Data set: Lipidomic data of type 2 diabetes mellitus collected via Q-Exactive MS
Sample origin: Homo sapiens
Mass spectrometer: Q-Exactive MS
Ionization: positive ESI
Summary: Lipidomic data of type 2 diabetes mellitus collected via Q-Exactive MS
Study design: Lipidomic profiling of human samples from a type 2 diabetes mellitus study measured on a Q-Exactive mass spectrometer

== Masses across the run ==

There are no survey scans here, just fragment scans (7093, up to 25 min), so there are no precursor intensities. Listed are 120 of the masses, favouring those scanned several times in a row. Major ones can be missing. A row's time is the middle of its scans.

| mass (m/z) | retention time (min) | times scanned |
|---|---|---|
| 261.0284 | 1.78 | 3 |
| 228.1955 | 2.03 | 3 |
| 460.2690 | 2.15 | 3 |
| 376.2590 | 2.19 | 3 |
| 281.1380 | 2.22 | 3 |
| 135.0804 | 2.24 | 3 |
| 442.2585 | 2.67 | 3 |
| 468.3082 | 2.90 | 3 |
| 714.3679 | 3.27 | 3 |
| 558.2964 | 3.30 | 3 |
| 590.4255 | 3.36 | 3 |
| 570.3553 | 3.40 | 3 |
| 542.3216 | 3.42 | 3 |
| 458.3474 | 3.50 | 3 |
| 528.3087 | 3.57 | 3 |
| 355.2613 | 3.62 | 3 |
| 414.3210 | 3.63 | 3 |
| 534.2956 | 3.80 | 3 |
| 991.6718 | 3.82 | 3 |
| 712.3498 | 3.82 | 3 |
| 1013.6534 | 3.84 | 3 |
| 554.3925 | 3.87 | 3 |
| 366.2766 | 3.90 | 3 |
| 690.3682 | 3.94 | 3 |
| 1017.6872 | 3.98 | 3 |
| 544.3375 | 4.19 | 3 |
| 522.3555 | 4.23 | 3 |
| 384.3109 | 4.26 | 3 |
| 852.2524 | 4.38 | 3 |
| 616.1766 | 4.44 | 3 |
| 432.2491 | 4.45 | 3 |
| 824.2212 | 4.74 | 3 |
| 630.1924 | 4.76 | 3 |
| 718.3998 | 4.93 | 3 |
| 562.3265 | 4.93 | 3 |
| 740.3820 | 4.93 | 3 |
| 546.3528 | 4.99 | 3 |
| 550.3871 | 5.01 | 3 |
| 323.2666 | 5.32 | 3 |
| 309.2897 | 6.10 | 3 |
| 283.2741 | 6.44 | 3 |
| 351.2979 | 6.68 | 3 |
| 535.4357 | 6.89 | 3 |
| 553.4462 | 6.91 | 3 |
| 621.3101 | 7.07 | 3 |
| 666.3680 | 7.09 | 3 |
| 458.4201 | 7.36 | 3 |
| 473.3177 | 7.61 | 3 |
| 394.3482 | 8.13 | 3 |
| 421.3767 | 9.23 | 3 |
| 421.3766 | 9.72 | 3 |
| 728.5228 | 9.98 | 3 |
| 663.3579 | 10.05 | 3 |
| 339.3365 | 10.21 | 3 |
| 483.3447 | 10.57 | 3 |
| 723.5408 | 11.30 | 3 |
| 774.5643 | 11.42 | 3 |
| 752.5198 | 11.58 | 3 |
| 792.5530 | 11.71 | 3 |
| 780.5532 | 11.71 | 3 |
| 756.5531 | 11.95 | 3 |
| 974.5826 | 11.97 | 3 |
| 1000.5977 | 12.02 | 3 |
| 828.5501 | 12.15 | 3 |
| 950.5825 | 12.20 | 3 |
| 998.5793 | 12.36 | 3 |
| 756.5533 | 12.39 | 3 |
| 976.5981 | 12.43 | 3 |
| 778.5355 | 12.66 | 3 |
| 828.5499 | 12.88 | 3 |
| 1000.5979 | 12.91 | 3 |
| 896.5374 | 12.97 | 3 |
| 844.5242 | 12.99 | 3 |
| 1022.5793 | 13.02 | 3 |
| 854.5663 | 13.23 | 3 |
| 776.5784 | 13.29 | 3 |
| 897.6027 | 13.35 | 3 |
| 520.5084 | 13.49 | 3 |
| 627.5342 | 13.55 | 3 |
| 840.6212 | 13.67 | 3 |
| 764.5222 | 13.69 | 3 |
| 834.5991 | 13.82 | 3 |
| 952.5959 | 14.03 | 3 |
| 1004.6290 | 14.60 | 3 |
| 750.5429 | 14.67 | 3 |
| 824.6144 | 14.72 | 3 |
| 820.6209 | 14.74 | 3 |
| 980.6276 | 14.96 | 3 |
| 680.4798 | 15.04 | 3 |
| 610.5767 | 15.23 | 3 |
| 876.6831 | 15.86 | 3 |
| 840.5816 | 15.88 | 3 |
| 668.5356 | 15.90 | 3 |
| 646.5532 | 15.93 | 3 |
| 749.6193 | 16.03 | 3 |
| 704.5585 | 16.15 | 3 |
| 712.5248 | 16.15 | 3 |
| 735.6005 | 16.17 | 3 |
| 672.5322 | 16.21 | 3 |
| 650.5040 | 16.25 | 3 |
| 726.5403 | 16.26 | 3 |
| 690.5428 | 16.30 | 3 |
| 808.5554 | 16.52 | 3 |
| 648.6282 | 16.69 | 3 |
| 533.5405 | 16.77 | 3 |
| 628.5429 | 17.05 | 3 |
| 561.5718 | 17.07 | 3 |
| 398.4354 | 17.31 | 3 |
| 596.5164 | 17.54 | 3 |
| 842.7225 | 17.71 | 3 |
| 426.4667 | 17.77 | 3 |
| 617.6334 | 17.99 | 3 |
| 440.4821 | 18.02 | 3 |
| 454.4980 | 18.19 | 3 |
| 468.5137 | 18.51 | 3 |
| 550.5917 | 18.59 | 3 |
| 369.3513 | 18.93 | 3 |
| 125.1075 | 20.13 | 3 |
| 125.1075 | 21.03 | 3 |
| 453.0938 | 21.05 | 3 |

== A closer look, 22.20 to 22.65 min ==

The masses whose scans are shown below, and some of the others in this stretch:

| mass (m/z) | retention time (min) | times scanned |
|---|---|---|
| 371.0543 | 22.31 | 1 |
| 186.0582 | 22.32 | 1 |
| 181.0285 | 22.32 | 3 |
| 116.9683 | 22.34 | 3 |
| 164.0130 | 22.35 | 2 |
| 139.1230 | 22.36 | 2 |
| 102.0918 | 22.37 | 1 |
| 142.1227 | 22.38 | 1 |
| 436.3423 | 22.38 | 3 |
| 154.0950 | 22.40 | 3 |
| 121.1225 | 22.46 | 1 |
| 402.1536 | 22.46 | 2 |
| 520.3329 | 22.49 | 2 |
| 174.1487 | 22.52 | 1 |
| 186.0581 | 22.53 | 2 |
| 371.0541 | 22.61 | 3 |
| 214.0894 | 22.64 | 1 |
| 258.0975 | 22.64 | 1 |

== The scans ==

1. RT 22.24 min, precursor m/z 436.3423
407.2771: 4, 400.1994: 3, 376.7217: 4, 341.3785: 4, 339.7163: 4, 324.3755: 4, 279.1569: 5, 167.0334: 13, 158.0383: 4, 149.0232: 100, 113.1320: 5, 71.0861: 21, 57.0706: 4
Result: Ion C26H46NO4+, likely [M+NH4]+ of C26H42O4; structure open. (p = 0.89). Class: Benzene and substituted derivatives. A better scan would help confirm this.
Peak assignments: m/z 167.0334 C8H7O4+ | m/z 149.0232 C8H5O3+ | m/z 113.1320 C8H17+ | m/z 71.0861 C5H11+

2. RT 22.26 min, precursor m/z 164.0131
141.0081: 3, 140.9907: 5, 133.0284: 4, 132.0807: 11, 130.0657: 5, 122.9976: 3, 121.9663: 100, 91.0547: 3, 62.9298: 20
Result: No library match. No confident formula. Losses from the precursor: C3H6 to 121.9663.

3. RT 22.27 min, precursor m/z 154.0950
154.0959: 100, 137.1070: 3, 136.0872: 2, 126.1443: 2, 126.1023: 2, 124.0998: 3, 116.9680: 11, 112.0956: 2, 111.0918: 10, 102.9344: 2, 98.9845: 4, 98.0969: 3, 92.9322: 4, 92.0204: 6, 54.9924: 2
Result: Composition C5H13N3NaO+; not identified further. This ion alone may not settle the call.

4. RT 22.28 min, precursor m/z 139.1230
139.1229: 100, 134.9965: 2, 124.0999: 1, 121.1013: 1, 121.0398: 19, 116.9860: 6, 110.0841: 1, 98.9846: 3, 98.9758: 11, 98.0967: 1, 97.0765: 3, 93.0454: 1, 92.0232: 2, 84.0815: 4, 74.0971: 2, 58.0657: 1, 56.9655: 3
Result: Tentative composition C8H15N2+. The call may need more than this one scan.

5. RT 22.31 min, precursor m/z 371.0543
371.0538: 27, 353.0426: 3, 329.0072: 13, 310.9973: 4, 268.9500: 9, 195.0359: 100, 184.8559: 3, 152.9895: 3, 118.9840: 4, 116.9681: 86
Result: Reads as metal adduct ion. (p = 0.78)

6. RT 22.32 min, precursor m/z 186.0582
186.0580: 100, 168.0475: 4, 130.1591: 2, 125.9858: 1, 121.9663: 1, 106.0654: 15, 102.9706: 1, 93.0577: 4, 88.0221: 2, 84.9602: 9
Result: Tentative composition C8H12NO2S+. (p = 0.62).
Peak assignments: m/z 186.0580 precursor | m/z 168.0475 C8H10NOS+ | m/z 106.0654 C7H8N+ | m/z 93.0577 C6H7N+• | m/z 88.0221 C3H6NS+

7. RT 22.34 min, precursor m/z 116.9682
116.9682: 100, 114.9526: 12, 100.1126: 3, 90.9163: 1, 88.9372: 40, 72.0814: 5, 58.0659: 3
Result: Reads as inorganic or metal-containing ion. (p = 0.80)

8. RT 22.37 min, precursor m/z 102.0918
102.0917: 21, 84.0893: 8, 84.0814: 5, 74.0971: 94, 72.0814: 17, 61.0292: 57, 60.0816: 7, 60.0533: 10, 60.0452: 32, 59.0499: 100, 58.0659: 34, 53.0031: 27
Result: Tentative composition C5H12NO+. (p = 0.90).
Peak assignments: m/z 102.0917 precursor | m/z 84.0814 C5H10N+ | m/z 74.0971 C4H12N+ | m/z 72.0814 C4H10N+ | m/z 60.0816 C3H10N+ | m/z 60.0452 C2H6NO+ | m/z 59.0499 C3H7O+ | m/z 58.0659 C3H8N+

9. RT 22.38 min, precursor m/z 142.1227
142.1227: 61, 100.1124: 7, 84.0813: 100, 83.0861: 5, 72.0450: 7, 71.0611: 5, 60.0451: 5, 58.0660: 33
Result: Ion C8H16NO+, likely [M+H]+ of C8H15NO; structure open. (p = 0.72).
Peak assignments: m/z 142.1227 precursor | m/z 100.1124 C6H14N+ | m/z 84.0813 C5H10N+ | m/z 83.0861 C6H11+ | m/z 72.0450 C3H6NO+ | m/z 60.0451 C2H6NO+ | m/z 58.0660 C3H8N+

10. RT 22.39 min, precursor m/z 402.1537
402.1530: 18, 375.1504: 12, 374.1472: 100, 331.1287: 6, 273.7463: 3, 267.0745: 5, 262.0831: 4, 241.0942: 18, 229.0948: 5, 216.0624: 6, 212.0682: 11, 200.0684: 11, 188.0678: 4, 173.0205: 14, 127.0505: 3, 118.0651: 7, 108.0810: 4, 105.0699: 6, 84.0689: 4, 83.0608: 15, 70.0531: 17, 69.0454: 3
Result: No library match. No confident formula. Small ions: 118.0651 C8H8N+, 105.0699 C8H9+, 83.0608 C4H7N2+.

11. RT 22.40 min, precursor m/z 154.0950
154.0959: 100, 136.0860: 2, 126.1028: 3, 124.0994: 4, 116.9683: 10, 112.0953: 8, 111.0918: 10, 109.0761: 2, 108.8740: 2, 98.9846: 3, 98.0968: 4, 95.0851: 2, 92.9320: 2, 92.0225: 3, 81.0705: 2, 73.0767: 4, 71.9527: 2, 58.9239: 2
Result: Composition C5H13N3NaO+; not identified further. This ion alone may not settle the call.

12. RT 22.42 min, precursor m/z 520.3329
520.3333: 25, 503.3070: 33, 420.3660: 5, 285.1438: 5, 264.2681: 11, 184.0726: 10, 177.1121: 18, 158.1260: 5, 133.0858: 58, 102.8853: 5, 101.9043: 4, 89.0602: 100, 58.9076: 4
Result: Tentatively undecaethylene glycol, OCCOCCOCCOCCOCCOCCOCCOCCOCCOCCOCCO (C22H46O12, [M+NH4]+). (p = 0.61). Class: Organooxygen compounds.
Structure candidates for C22H46O12 [M+NH4]+, most likely first: undecaethylene glycol, OCCOCCOCCOCCOCCOCCOCCOCCOCCOCCOCCO 0.61 | not listed 0.39
Peak assignments: m/z 520.3333 precursor | m/z 503.3070 C22H47O12+ | m/z 177.1121 C8H17O4+ | m/z 133.0858 C6H13O3+ | m/z 89.0602 C4H9O2+

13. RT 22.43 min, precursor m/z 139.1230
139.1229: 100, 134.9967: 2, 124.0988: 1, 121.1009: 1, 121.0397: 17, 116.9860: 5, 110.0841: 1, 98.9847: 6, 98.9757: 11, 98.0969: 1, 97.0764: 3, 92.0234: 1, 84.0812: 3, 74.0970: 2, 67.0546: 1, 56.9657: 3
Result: Tentative composition C8H15N2+. The call may need more than this one scan.

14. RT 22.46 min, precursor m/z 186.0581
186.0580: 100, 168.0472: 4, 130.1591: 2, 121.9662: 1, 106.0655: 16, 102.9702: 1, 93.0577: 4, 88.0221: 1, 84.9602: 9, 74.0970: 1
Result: Tentative composition C8H12NO2S+. (p = 0.62).
Peak assignments: m/z 186.0580 precursor | m/z 168.0472 C8H10NOS+ | m/z 106.0655 C7H8N+ | m/z 93.0577 C6H7N+• | m/z 88.0221 C3H6NS+

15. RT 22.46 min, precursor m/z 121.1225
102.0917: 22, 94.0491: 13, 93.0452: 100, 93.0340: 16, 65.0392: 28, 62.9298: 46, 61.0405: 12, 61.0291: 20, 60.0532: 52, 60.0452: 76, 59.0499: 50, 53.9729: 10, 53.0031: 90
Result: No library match. No confident formula.

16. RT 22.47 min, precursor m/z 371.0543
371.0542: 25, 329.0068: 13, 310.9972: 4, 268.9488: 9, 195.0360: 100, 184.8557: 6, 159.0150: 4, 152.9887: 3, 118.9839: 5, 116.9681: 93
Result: Reads as metal adduct ion. (p = 0.78)

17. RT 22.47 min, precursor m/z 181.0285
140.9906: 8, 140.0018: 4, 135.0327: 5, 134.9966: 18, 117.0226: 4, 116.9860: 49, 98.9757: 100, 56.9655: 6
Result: Reads as calcium adduct ion (CaC6H9N2O2+). (p = 0.89)

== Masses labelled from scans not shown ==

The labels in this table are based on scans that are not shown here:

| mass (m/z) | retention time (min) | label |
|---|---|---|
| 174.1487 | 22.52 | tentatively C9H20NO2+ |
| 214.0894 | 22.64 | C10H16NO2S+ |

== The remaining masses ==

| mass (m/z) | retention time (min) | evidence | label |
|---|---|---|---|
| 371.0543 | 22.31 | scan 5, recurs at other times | probably a metal adduct ion (perhaps background, or a peak's tail) |
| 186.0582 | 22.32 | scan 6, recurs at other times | tentatively C8H12NO2S+ (perhaps background, or a peak's tail) |
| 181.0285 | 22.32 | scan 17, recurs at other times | probably a calcium adduct ion (perhaps background, or a peak's tail) |
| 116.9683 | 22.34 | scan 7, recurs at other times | probably an inorganic or metal-containing ion (perhaps background, or a peak's tail) |
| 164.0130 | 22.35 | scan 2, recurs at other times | not assigned (perhaps background, or a peak's tail) |
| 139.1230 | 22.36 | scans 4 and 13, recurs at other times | tentatively C8H15N2+ (perhaps background, or a peak's tail) |
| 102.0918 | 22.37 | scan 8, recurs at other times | tentatively C5H12NO+ (perhaps background, or a peak's tail) |
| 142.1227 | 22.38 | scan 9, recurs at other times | probably C8H15NO [M+H]+ (perhaps background, or a peak's tail) |
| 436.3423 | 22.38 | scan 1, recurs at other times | probably C26H42O4 [M+NH4]+ (perhaps background, or a peak's tail) |
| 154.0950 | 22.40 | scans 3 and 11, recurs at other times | probably C5H13N3NaO+ (perhaps background, or a peak's tail) |
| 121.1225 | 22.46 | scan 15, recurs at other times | not assigned (perhaps background, or a peak's tail) |
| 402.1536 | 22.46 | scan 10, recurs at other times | not assigned (perhaps background, or a peak's tail) |
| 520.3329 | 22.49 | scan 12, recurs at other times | tentatively undecaethylene glycol, C22H46O12 [M+NH4]+, usually a lab contaminant (perhaps background, or a peak's tail) |
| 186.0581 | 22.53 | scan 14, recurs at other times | tentatively C8H12NO2S+ (perhaps background, or a peak's tail) |
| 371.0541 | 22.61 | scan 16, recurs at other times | probably a metal adduct ion (perhaps background, or a peak's tail) |
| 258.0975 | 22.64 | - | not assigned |